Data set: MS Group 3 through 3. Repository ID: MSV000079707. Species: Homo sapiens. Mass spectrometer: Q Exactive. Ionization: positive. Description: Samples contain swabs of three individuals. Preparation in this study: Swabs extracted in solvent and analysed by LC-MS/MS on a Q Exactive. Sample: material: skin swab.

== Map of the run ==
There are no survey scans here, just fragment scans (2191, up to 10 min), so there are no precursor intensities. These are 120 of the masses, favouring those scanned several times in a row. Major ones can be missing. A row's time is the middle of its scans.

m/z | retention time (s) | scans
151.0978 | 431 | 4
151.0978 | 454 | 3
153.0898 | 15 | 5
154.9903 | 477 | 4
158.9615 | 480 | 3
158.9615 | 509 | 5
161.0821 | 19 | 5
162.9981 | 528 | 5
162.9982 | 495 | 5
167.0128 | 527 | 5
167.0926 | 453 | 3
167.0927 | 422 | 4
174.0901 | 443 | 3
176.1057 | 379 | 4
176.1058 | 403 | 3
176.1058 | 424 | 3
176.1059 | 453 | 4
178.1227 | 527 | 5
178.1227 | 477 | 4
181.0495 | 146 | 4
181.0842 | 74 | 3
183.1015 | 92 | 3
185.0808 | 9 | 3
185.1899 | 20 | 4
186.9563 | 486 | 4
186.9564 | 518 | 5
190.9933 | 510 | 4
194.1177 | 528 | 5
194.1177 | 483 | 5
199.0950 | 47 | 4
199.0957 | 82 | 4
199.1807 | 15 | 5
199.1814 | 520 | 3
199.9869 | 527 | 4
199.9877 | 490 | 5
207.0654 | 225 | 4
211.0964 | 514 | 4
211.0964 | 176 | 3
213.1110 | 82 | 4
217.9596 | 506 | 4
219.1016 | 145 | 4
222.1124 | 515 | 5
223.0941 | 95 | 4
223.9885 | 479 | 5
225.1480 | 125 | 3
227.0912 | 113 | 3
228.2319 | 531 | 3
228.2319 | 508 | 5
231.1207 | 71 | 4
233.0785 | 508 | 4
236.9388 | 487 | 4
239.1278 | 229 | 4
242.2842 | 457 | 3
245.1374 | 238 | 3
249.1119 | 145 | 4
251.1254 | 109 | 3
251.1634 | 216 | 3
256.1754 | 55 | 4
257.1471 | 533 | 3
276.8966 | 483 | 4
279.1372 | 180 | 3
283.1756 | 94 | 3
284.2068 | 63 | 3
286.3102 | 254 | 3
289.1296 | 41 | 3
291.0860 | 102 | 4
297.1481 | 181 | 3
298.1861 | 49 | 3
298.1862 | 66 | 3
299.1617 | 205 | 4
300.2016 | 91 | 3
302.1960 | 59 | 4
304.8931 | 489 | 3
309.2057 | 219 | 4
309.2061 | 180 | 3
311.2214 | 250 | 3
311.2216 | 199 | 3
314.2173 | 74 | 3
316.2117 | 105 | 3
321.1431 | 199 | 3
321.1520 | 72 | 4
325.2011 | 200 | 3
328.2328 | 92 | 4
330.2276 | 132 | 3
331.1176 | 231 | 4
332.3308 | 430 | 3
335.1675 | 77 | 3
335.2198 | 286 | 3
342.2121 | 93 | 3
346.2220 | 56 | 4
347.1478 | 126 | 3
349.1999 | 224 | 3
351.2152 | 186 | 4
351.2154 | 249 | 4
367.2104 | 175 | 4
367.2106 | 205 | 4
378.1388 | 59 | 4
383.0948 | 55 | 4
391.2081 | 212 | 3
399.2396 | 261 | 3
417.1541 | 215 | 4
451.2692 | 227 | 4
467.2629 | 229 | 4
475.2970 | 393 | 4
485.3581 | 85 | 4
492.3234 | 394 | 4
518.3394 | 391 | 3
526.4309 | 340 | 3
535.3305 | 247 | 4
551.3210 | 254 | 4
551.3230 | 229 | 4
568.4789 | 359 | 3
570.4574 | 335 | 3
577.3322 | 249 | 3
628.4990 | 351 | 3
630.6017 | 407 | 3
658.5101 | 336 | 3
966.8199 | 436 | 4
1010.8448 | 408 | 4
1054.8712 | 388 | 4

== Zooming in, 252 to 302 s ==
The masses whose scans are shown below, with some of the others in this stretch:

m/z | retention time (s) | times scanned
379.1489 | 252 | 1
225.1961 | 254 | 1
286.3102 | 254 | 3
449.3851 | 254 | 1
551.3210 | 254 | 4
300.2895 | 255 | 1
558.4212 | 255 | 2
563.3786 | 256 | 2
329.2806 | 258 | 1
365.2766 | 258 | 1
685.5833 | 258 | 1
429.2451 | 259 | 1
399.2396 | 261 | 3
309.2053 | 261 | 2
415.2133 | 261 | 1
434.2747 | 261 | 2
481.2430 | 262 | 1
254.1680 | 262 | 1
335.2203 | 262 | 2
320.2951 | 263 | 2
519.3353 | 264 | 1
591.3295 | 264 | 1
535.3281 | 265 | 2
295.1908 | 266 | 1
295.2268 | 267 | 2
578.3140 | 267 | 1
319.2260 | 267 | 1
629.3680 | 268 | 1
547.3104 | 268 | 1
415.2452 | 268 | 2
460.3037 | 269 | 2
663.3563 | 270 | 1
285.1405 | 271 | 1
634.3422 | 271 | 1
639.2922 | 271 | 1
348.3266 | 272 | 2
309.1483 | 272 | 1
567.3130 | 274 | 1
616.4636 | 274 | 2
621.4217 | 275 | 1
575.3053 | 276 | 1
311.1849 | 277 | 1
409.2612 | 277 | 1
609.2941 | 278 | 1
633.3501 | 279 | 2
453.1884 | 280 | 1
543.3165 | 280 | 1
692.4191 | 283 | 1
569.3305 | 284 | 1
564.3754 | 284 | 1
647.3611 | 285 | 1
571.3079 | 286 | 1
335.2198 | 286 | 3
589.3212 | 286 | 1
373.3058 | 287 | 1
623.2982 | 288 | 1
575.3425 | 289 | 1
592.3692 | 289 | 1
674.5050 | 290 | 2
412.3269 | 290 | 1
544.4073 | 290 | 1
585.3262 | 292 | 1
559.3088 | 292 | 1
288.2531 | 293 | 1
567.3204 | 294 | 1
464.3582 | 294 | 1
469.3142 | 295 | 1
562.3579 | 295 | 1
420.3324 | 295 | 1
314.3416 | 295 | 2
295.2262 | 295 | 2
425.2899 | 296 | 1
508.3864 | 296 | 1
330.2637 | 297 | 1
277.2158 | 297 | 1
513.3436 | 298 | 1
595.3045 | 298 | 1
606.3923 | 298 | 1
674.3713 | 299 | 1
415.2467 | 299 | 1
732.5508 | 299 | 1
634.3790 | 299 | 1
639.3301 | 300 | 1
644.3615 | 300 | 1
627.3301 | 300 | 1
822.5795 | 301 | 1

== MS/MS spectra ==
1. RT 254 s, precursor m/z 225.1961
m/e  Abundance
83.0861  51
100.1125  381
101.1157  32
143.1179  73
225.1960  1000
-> C13H24N2O, seen as [M+H]+; assigned to Dicyclohexylurea, O=C(NC1CCCCC1)NC1CCCCC1. (p = 0.98). Class: Organic carbonic acids and derivatives.
Possible structures for C13H24N2O [M+H]+ (probability):
  Dicyclohexylurea, O=C(NC1CCCCC1)NC1CCCCC1 0.98
  not listed 0.02
Peaks:
  83.0861: C6H11+ (*C1CCCCC1)
  100.1125: C6H14N+ (*NC1CCCCC1)
  143.1179: C7H15N2O+ (*NC(=O)NC1CCCCC1)
  225.1960: precursor

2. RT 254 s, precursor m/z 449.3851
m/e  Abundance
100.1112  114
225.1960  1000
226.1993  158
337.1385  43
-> Elutes with scan 1, and the two masses fit one molecule, C13H24N2O, as [M+H]+ there and [2M+H]+ here. That would make the ion C26H49N4O2+.
Peaks:
  100.1112: C6H14N+
  225.1960: C13H25N2O+

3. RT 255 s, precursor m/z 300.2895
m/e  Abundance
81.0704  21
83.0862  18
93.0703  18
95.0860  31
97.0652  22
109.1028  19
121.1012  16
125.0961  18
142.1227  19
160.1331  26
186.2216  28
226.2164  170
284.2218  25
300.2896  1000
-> Composition C18H38NO2+; not identified further. (p = 0.96).
Peaks:
  81.0704: C6H9+
  83.0862: C6H11+
  93.0703: C7H9+
  95.0860: C7H11+
  97.0652: C6H9O+
  121.1012: C9H13+
  125.0961: C8H13O+
  142.1227: C8H16NO+ loss of C10H22O
  160.1331: C8H18NO2+ loss of C10H20
  186.2216: C12H28N+ loss of C6H10O2
  226.2164: C14H28NO+ loss of C4H10O
  300.2896: precursor

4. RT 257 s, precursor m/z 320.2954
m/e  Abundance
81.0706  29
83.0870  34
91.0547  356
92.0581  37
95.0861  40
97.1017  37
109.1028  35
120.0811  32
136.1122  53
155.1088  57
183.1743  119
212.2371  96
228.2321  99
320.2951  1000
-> Composition C21H38NO+; not identified further. (p = 1.00). Class: Benzene and substituted derivatives.
Peaks:
  81.0706: C6H9+
  91.0547: C7H7+
  95.0861: C7H11+
  97.1017: C7H13+
  120.0811: C8H10N+
  136.1122: C9H14N+ loss of C12H24O
  183.1743: C12H23O+ loss of C9H15N
  212.2371: C14H30N+ loss of C7H8O
  228.2321: C14H30NO+ loss of C7H8
  320.2951: precursor

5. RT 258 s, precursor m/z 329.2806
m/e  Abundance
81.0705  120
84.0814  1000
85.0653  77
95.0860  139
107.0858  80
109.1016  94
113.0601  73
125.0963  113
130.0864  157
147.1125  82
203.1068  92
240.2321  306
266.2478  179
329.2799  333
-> C18H37N2O3+; most likely C18H36N2O3 as [M+H]+. No structure assigned. (p = 0.88). Class: Carboxylic acids and derivatives.
Possible structures for C18H36N2O3 [M+H]+ (probability):
  Lauroyl Lysine, CCCCCCCCCCCC(=O)NCCCCC(N)C(=O)O 0.26
  Lys-C12:0, CCCCCCCCCCCC(=O)NC(CCCCN)C(=O)O 0.08
  not listed 0.66
Peaks:
  81.0705: C6H9+
  84.0814: C5H10N+
  85.0653: C5H9O+
  95.0860: C7H11+
  107.0858: C8H11+
  109.1016: C8H13+
  113.0601: C6H9O2+
  125.0963: C8H13O+
  130.0864: C6H12NO2+ loss of C12H25NO
  147.1125: C6H15N2O2+ loss of C12H22O
  240.2321: C15H30NO+ loss of C3H7NO2
  266.2478: C17H32NO+ loss of CH5NO2
  329.2799: precursor

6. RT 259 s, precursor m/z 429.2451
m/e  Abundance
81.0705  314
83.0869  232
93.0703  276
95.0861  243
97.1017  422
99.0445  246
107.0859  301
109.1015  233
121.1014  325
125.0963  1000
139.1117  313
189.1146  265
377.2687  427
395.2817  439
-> Small ions: 125.0963 C8H13O+, 121.1014 C9H13+, 109.1015 C8H13+, 107.0859 C8H11+, 99.0445 C5H7O2+, 97.1017 C7H13+, 95.0861 C7H11+, 93.0703 C7H9+, 81.0705 C6H9+.

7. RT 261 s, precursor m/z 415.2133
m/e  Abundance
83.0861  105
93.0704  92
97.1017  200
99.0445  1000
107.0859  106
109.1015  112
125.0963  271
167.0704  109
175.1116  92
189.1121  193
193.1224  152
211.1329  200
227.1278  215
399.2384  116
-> Small ions: 125.0963 C8H13O+, 109.1015 C8H13+, 107.0859 C8H11+, 99.0445 C5H7O2+, 97.1017 C7H13+, 93.0704 C7H9+, 83.0861 C6H11+. Candidate ion formulas, none certain: C24H31O6+, score 0.23.

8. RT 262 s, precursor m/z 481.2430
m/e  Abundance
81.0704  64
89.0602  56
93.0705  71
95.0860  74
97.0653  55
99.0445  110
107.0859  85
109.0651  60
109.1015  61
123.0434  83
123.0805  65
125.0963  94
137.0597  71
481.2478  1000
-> Candidate ion formulas, none certain: C25H37O9+, score 0.86. Assuming C25H37O9+: fragment formulas: 137.0597 C8H9O2+, 125.0963 C8H13O+, 123.0805 C8H11O+, 123.0434 C7H7O2+, 109.1015 C8H13+, 109.0651 C7H9O+, 107.0859 C8H11+, 99.0445 C5H7O2+, 97.0653 C6H9O+, 95.0860 C7H11+, 93.0705 C7H9+, 89.0602 C4H9O2+, 81.0704 C6H9+. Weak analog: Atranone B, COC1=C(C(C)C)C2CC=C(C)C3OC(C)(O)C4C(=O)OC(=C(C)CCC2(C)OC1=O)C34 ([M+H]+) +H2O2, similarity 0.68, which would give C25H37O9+.

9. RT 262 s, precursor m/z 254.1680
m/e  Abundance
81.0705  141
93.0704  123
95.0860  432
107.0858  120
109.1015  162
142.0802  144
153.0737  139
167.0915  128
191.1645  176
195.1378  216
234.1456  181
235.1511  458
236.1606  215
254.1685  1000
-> Small ions: 109.1015 C8H13+, 107.0858 C8H11+, 95.0860 C7H11+, 93.0704 C7H9+, 81.0705 C6H9+.

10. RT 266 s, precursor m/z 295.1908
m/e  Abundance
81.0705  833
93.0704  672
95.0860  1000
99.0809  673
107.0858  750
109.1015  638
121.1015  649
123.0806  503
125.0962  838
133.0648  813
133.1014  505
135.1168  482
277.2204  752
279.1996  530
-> C17H27O4+; most likely C17H26O4 as [M+H]+. No structure assigned. (p = 0.84).
Peaks:
  81.0705: C6H9+
  93.0704: C7H9+
  95.0860: C7H11+
  99.0809: C6H11O+ loss of C11H16O3
  107.0858: C8H11+ loss of C9H16O4
  109.1015: C8H13+ loss of C9H14O4
  121.1015: C9H13+ loss of C8H14O4
  123.0806: C8H11O+ loss of C9H16O3
  125.0962: C8H13O+ loss of C9H14O3
  133.0648: C9H9O+ loss of C8H18O3
  135.1168: C10H15+ loss of C7H12O4

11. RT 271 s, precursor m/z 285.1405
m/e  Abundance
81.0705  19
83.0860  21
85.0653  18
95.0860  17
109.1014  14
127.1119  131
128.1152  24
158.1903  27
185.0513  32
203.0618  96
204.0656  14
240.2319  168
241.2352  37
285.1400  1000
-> Small ions: 127.1119 C8H15O+, 95.0860 C7H11+, 85.0653 C5H9O+, 83.0860 C6H11+, 81.0705 C6H9+.

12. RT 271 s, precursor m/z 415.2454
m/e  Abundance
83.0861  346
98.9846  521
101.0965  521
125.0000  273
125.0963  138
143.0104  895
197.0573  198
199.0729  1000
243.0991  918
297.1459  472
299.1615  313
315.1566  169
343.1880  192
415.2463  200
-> C18H39O8P, [M+H]+: CCCCOCCOP(=O)(OCCOCCCC)OCCOCCC(C)O or an isomer (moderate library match).
Peaks:
  83.0861: C6H11+
  98.9846: H4O4P+
  101.0965: C6H13O+
  125.0000: C2H6O4P+
  143.0104: C2H8O5P+
  197.0573: C6H14O5P+
  199.0729: C6H16O5P+
  243.0991: C8H20O6P+ loss of C10H20O2
  297.1459: C12H26O6P+ loss of C6H14O2
  299.1615: C12H28O6P+ loss of C6H12O2
  315.1566: C12H28O7P+ loss of C6H12O
  343.1880: C14H32O7P+ loss of C4H8O
  415.2463: precursor

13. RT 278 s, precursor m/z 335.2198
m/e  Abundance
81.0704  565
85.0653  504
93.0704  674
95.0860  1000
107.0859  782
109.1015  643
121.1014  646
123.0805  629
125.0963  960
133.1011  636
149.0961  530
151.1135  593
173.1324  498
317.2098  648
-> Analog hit: FA 18:3;O2 | [M+H-H2O]+ | delta +42.0106 | +C2H2O. Ion formula C20H31O4+. The scaffold is a hypothesis.
Peaks:
  81.0704: C6H9+
  85.0653: C5H9O+
  93.0704: C7H9+
  95.0860: C7H11+
  107.0859: C8H11+
  109.1015: C8H13+
  121.1014: C9H13+
  123.0805: C8H11O+
  125.0963: C8H13O+
  149.0961: C10H13O+ loss of C10H18O3
  317.2098: C20H29O3+ loss of H2O

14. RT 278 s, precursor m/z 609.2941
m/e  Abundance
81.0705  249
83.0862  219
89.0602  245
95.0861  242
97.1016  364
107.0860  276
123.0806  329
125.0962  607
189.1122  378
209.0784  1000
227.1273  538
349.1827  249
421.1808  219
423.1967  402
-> Small ions: 125.0962 C8H13O+, 123.0806 C8H11O+, 107.0860 C8H11+, 97.1016 C7H13+, 95.0861 C7H11+, 89.0602 C4H9O2+, 83.0862 C6H11+, 81.0705 C6H9+.

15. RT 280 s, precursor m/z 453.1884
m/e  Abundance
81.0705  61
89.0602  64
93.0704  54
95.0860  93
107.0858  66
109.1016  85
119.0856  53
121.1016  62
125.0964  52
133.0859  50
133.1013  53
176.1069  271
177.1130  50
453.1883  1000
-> Small ions: 125.0964 C8H13O+, 121.1016 C9H13+, 119.0856 C9H11+, 109.1016 C8H13+, 107.0858 C8H11+, 95.0860 C7H11+, 93.0704 C7H9+, 89.0602 C4H9O2+, 81.0705 C6H9+.

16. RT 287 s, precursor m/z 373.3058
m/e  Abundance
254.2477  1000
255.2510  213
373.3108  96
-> Tentatively CCCCCCCCCCCCCC(=O)NCCN(CCO)CC(=O)O or a related isomer (C20H40N2O4, [M+H]+). (p = 0.51). Class: Carboxylic acids and derivatives.
Peaks:
  254.2477: C16H32NO+ loss of C4H9NO3
  373.3108: precursor

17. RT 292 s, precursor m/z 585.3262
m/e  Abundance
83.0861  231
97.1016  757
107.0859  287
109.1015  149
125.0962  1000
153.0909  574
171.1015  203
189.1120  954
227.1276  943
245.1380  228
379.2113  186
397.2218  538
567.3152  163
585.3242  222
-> Composition C30H49O11+; not identified further. This ion alone may not settle the call. (p = 0.93).
Peaks:
  83.0861: C6H11+
  97.1016: C7H13+
  107.0859: C8H11+
  109.1015: C8H13+
  125.0962: C8H13O+
  153.0909: C9H13O2+
  171.1015: C9H15O3+
  189.1120: C9H17O4+
  227.1276: C12H19O4+
  245.1380: C12H21O5+
  379.2113: C21H31O6+
  397.2218: C21H33O7+ loss of C9H16O4
  567.3152: C30H47O10+ loss of H2O
  585.3242: precursor

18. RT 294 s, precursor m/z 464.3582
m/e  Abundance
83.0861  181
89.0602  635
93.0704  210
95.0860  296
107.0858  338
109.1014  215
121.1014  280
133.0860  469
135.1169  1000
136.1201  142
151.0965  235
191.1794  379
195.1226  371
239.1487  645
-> C24H50NO7+; most likely C24H46O7 as [M+NH4]+. No structure assigned. (p = 0.86).
Peaks:
  83.0861: C6H11+
  93.0704: C7H9+
  95.0860: C7H11+
  107.0858: C8H11+
  109.1014: C8H13+
  121.1014: C9H13+
  135.1169: C10H15+
  151.0965: C6H15O4+
  191.1794: C14H23+
  195.1226: C8H19O5+
  239.1487: C10H23O6+

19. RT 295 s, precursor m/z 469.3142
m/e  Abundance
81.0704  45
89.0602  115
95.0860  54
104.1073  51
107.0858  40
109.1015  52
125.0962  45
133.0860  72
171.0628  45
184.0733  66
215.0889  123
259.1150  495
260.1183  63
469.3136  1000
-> Appears at about the same time as scan 18, and the two masses fit one molecule, C24H46O7, as [M+NH4]+ there and [M+Na]+ here. So this ion is probably C24H46NaO7+.
Peaks:
  81.0704: C6H9+
  95.0860: C7H11+
  107.0858: C8H11+
  109.1015: C8H13+
  125.0962: C8H13O+
  171.0628: C6H12NaO4+
  215.0889: C8H16NaO5+
  259.1150: C10H20NaO6+
  469.3136: precursor

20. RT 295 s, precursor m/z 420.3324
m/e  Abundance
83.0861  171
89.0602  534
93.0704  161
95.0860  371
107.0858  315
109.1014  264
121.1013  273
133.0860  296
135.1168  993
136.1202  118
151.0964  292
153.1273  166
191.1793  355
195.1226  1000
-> C22H46NO6+; most likely C22H42O6 as [M+NH4]+. No structure assigned. (p = 0.90).
Peaks:
  83.0861: C6H11+
  93.0704: C7H9+
  95.0860: C7H11+
  107.0858: C8H11+
  109.1014: C8H13+
  121.1013: C9H13+
  135.1168: C10H15+
  151.0964: C6H15O4+
  153.1273: C10H17O+
  191.1793: C14H23+
  195.1226: C8H19O5+

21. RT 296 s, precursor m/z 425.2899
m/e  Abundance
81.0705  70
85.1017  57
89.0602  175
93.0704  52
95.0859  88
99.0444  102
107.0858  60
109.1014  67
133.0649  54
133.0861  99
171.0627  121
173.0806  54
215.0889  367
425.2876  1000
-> Small ions: 109.1014 C8H13+, 107.0858 C8H11+, 99.0444 C5H7O2+, 95.0859 C7H11+, 93.0704 C7H9+, 89.0602 C4H9O2+, 85.1017 C6H13+, 81.0705 C6H9+.

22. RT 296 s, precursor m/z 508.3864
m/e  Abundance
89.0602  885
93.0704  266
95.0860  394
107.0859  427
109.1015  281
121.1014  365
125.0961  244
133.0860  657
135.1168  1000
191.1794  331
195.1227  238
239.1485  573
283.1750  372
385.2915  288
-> C26H54NO8+; most likely C26H50O8 as [M+NH4]+. No structure assigned. (p = 0.74).
Peaks:
  89.0602: C4H9O2+
  93.0704: C7H9+
  95.0860: C7H11+
  107.0859: C8H11+
  109.1015: C8H13+
  121.1014: C9H13+
  125.0961: C8H13O+
  135.1168: C10H15+
  191.1794: C14H23+
  195.1227: C8H19O5+
  239.1485: C10H23O6+
  283.1750: C12H27O7+

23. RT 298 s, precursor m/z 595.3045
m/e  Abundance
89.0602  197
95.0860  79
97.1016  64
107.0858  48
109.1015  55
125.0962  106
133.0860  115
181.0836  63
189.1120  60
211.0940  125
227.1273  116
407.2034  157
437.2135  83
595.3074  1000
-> Small ions: 125.0962 C8H13O+, 109.1015 C8H13+, 107.0858 C8H11+, 97.1016 C7H13+, 95.0860 C7H11+, 89.0602 C4H9O2+.

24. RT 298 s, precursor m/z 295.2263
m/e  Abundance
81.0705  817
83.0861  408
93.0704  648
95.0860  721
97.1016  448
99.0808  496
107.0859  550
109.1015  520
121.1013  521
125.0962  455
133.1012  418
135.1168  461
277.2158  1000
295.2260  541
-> Composition C18H31O3+; not identified further. (p = 1.00).
Peaks:
  81.0705: C6H9+
  83.0861: C6H11+
  93.0704: C7H9+
  95.0860: C7H11+
  97.1016: C7H13+ loss of C11H18O3
  99.0808: C6H11O+ loss of C12H20O2
  107.0859: C8H11+ loss of C10H20O3
  109.1015: C8H13+ loss of C10H18O3
  121.1013: C9H13+ loss of C9H18O3
  125.0962: C8H13O+ loss of C10H18O2
  135.1168: C10H15+ loss of C8H16O3
  277.2158: C18H29O2+ loss of H2O
  295.2260: precursor

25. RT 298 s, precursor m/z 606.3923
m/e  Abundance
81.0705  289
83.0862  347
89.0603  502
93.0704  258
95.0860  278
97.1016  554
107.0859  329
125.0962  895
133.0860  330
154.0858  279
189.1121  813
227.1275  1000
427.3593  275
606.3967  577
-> Small ions: 125.0962 C8H13O+, 107.0859 C8H11+, 97.1016 C7H13+, 95.0860 C7H11+, 93.0704 C7H9+, 89.0603 C4H9O2+, 83.0862 C6H11+, 81.0705 C6H9+.

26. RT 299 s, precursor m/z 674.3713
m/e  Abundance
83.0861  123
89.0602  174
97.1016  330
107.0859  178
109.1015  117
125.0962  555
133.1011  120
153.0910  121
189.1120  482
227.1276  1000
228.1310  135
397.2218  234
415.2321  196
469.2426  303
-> Small ions: 125.0962 C8H13O+, 109.1015 C8H13+, 107.0859 C8H11+, 97.1016 C7H13+, 89.0602 C4H9O2+, 83.0861 C6H11+. Candidate ion formulas, none certain: C33H56NO13+, score 0.14; C31H57NNaO13+, score 0.08.

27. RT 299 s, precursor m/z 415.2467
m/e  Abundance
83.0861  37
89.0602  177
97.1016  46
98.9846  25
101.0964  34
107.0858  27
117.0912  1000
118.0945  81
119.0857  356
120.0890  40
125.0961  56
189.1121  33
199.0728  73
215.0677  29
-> Small ions: 119.0857 C9H11+, 117.0912 C6H13O2+, 89.0602 C4H9O2+.

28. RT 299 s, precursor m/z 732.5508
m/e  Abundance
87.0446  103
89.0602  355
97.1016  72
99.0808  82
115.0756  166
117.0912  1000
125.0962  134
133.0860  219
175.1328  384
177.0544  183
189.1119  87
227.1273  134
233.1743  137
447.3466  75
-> Tentatively PPG (12), CC(O)COC(C)COC(C)COC(C)COC(C)COC(C)COC(C)COC(C)COC(C)COC(C)COC(C)COC(C)CO (C36H74O13, [M+NH4]+). (p = 0.69). Class: Organooxygen compounds.
Possible structures for C36H74O13 [M+NH4]+ (probability):
  PPG (12), CC(O)COC(C)COC(C)COC(C)COC(C)COC(C)COC(C)COC(C)COC(C)COC(C)COC(C)COC(C)CO 0.69
  OCCCOCCCOCCCOCCCOCCCOCCCOCCCOCCCOCCCOCCCOCCCOCCCO 0.05
  not listed 0.26
Peaks:
  87.0446: C4H7O2+
  89.0602: C4H9O2+
  97.1016: C7H13+
  99.0808: C6H11O+
  115.0756: C6H11O2+
  117.0912: C6H13O2+
  125.0962: C8H13O+
  175.1328: C9H19O3+
  177.0544: C10H9O3+
  189.1119: C9H17O4+
  227.1273: C12H19O4+
  233.1743: C12H25O4+

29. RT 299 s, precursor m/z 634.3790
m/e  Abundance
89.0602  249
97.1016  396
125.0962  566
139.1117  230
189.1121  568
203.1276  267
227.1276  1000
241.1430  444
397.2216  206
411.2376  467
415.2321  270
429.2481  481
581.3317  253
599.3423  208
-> Ion formula probably C31H56NO12+.
Peaks:
  89.0602: C4H9O2+
  97.1016: C7H13+
  125.0962: C8H13O+
  139.1117: C9H15O+
  189.1121: C9H17O4+
  203.1276: C10H19O4+
  227.1276: C12H19O4+
  241.1430: C13H21O4+
  397.2216: C21H33O7+
  411.2376: C22H35O7+
  415.2321: C21H35O8+
  429.2481: C22H37O8+
  581.3317: C31H49O10+ loss of 2 H2O + NH3
  599.3423: C31H51O11+ loss of H2O + NH3

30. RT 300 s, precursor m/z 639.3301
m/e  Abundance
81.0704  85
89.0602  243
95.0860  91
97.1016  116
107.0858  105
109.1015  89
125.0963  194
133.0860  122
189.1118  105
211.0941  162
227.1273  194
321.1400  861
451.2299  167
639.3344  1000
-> Small ions: 125.0963 C8H13O+, 109.1015 C8H13+, 107.0858 C8H11+, 97.1016 C7H13+, 95.0860 C7H11+, 89.0602 C4H9O2+, 81.0704 C6H9+.

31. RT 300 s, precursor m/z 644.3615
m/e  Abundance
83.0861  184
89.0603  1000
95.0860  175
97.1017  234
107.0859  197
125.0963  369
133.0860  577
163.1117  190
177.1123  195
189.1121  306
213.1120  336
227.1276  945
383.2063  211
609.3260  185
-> Losses from the precursor: H2O + NH3 to 609.3260. Small ions: 125.0963 C8H13O+, 107.0859 C8H11+, 97.1017 C7H13+, 95.0860 C7H11+, 89.0603 C4H9O2+, 83.0861 C6H11+. Candidate ion formulas, none certain: C32H54NO12+, score 0.14.

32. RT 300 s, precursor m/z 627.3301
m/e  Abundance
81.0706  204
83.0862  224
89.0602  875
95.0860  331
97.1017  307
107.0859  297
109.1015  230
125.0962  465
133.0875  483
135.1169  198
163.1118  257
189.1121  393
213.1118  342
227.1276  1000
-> Small ions: 135.1169 C10H15+, 125.0962 C8H13O+, 109.1015 C8H13+, 107.0859 C8H11+, 97.1017 C7H13+, 95.0860 C7H11+, 89.0602 C4H9O2+, 83.0862 C6H11+, 81.0706 C6H9+.

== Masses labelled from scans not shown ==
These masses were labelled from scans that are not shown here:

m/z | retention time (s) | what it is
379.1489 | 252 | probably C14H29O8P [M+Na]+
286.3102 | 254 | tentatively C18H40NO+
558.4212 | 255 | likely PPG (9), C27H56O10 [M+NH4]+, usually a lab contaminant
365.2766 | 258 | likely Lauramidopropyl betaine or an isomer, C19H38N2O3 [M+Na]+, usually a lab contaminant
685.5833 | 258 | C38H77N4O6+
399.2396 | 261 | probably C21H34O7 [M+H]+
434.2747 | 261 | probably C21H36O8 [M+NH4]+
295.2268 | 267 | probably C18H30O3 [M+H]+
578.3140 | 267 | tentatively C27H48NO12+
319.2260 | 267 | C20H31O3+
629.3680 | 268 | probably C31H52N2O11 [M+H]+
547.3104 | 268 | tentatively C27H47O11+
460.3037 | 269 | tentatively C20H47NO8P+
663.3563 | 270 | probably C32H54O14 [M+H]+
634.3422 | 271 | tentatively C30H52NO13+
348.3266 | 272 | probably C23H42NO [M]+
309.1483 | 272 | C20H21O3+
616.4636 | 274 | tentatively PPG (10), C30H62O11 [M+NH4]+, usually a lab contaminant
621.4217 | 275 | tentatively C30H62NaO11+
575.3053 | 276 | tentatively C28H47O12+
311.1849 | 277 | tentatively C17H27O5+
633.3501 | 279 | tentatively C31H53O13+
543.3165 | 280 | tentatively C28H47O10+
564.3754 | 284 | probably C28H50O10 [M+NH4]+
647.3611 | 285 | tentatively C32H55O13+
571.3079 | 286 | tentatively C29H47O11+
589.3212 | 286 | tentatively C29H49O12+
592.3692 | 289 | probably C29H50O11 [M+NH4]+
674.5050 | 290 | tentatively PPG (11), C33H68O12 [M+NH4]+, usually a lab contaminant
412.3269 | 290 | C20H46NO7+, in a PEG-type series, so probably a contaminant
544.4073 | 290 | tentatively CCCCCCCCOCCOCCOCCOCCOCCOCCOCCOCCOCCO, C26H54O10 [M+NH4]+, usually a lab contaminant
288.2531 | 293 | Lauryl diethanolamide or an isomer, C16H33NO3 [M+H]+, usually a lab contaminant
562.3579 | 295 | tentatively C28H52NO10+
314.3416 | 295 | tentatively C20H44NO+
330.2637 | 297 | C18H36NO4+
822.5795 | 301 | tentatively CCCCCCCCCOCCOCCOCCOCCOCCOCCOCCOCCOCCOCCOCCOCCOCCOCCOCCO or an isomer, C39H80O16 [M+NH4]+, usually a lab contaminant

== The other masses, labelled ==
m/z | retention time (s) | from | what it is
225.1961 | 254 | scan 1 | Dicyclohexylurea, C13H24N2O [M+H]+, usually a lab contaminant
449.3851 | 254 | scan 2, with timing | probably [2M+H]+ of the molecule that gives 225.1961 (Dicyclohexylurea), usually a lab contaminant
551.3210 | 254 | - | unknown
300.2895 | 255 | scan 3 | C18H38NO2+
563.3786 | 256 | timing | probably [M+Na]+ of the molecule that gives 558.4212 (likely PPG (9)), usually a lab contaminant
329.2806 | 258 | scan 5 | probably C18H36N2O3 [M+H]+
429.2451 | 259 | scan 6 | unknown
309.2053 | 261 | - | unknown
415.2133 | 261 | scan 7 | unknown
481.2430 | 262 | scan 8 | unknown
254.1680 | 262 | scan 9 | unknown
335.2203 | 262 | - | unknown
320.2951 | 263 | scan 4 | C21H38NO+
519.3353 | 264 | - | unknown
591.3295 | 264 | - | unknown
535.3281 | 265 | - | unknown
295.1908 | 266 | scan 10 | probably C17H26O4 [M+H]+
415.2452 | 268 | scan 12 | tentatively CCCCOCCOP(=O)(OCCOCCCC)OCCOCCC(C)O or an isomer, C18H39O8P [M+H]+, usually a lab contaminant
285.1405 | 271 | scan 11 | unknown
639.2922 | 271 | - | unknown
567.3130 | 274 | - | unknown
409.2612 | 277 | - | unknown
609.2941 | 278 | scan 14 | unknown
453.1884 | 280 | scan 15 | unknown
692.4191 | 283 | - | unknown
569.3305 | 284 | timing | probably [M+Na]+ of the molecule that gives 564.3754 (C28H50O10)
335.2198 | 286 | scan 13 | C20H31O4+
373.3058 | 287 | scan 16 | tentatively CCCCCCCCCCCCCC(=O)NCCN(CCO)CC(=O)O or an isomer, C20H40N2O4 [M+H]+, usually a lab contaminant
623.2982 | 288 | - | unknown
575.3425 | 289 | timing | probably [M+H]+ of the molecule that gives 592.3692 (C29H50O11)
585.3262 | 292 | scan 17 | probably C30H49O11+
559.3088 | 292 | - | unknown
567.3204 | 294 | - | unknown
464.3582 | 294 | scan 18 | probably C24H46O7 [M+NH4]+
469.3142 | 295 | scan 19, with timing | probably [M+Na]+ of the molecule that gives 464.3582 (C24H46O7)
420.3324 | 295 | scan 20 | probably C22H42O6 [M+NH4]+
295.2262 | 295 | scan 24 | C18H31O3+
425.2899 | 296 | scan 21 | unknown
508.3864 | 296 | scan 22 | probably C26H50O8 [M+NH4]+
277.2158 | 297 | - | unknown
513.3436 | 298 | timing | probably [M+Na]+ of the molecule that gives 508.3864 (C26H50O8)
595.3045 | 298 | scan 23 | unknown
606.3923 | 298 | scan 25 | unknown
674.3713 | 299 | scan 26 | unknown
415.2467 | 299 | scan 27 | unknown
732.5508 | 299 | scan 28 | tentatively PPG (12), C36H74O13 [M+NH4]+, usually a lab contaminant
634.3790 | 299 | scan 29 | tentatively C31H56NO12+
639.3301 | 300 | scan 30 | unknown
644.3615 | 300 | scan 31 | unknown
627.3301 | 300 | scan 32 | unknown

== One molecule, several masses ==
- At 254 s, 2 masses probably come from one molecule, Dicyclohexylurea (C13H24N2O), usually a lab contaminant: 225.1961 [M+H]+ and 449.3851 [2M+H]+.
- At 255 s, 2 masses probably come from one molecule, likely PPG (9) (C27H56O10), usually a lab contaminant: 558.4212 [M+NH4]+ and 563.3786 [M+Na]+.
- At 284 s, 2 masses probably come from one molecule, C28H50O10: 564.3754 [M+NH4]+ and 569.3305 [M+Na]+.
- At 289 s, 2 masses probably come from one molecule, C29H50O11: 592.3692 [M+NH4]+ and 575.3425 [M+H]+.
- At 294 s, 2 masses probably come from one molecule, C24H46O7: 464.3582 [M+NH4]+ and 469.3142 [M+Na]+.
- At 296 s, 2 masses probably come from one molecule, C26H50O8: 508.3864 [M+NH4]+ and 513.3436 [M+Na]+.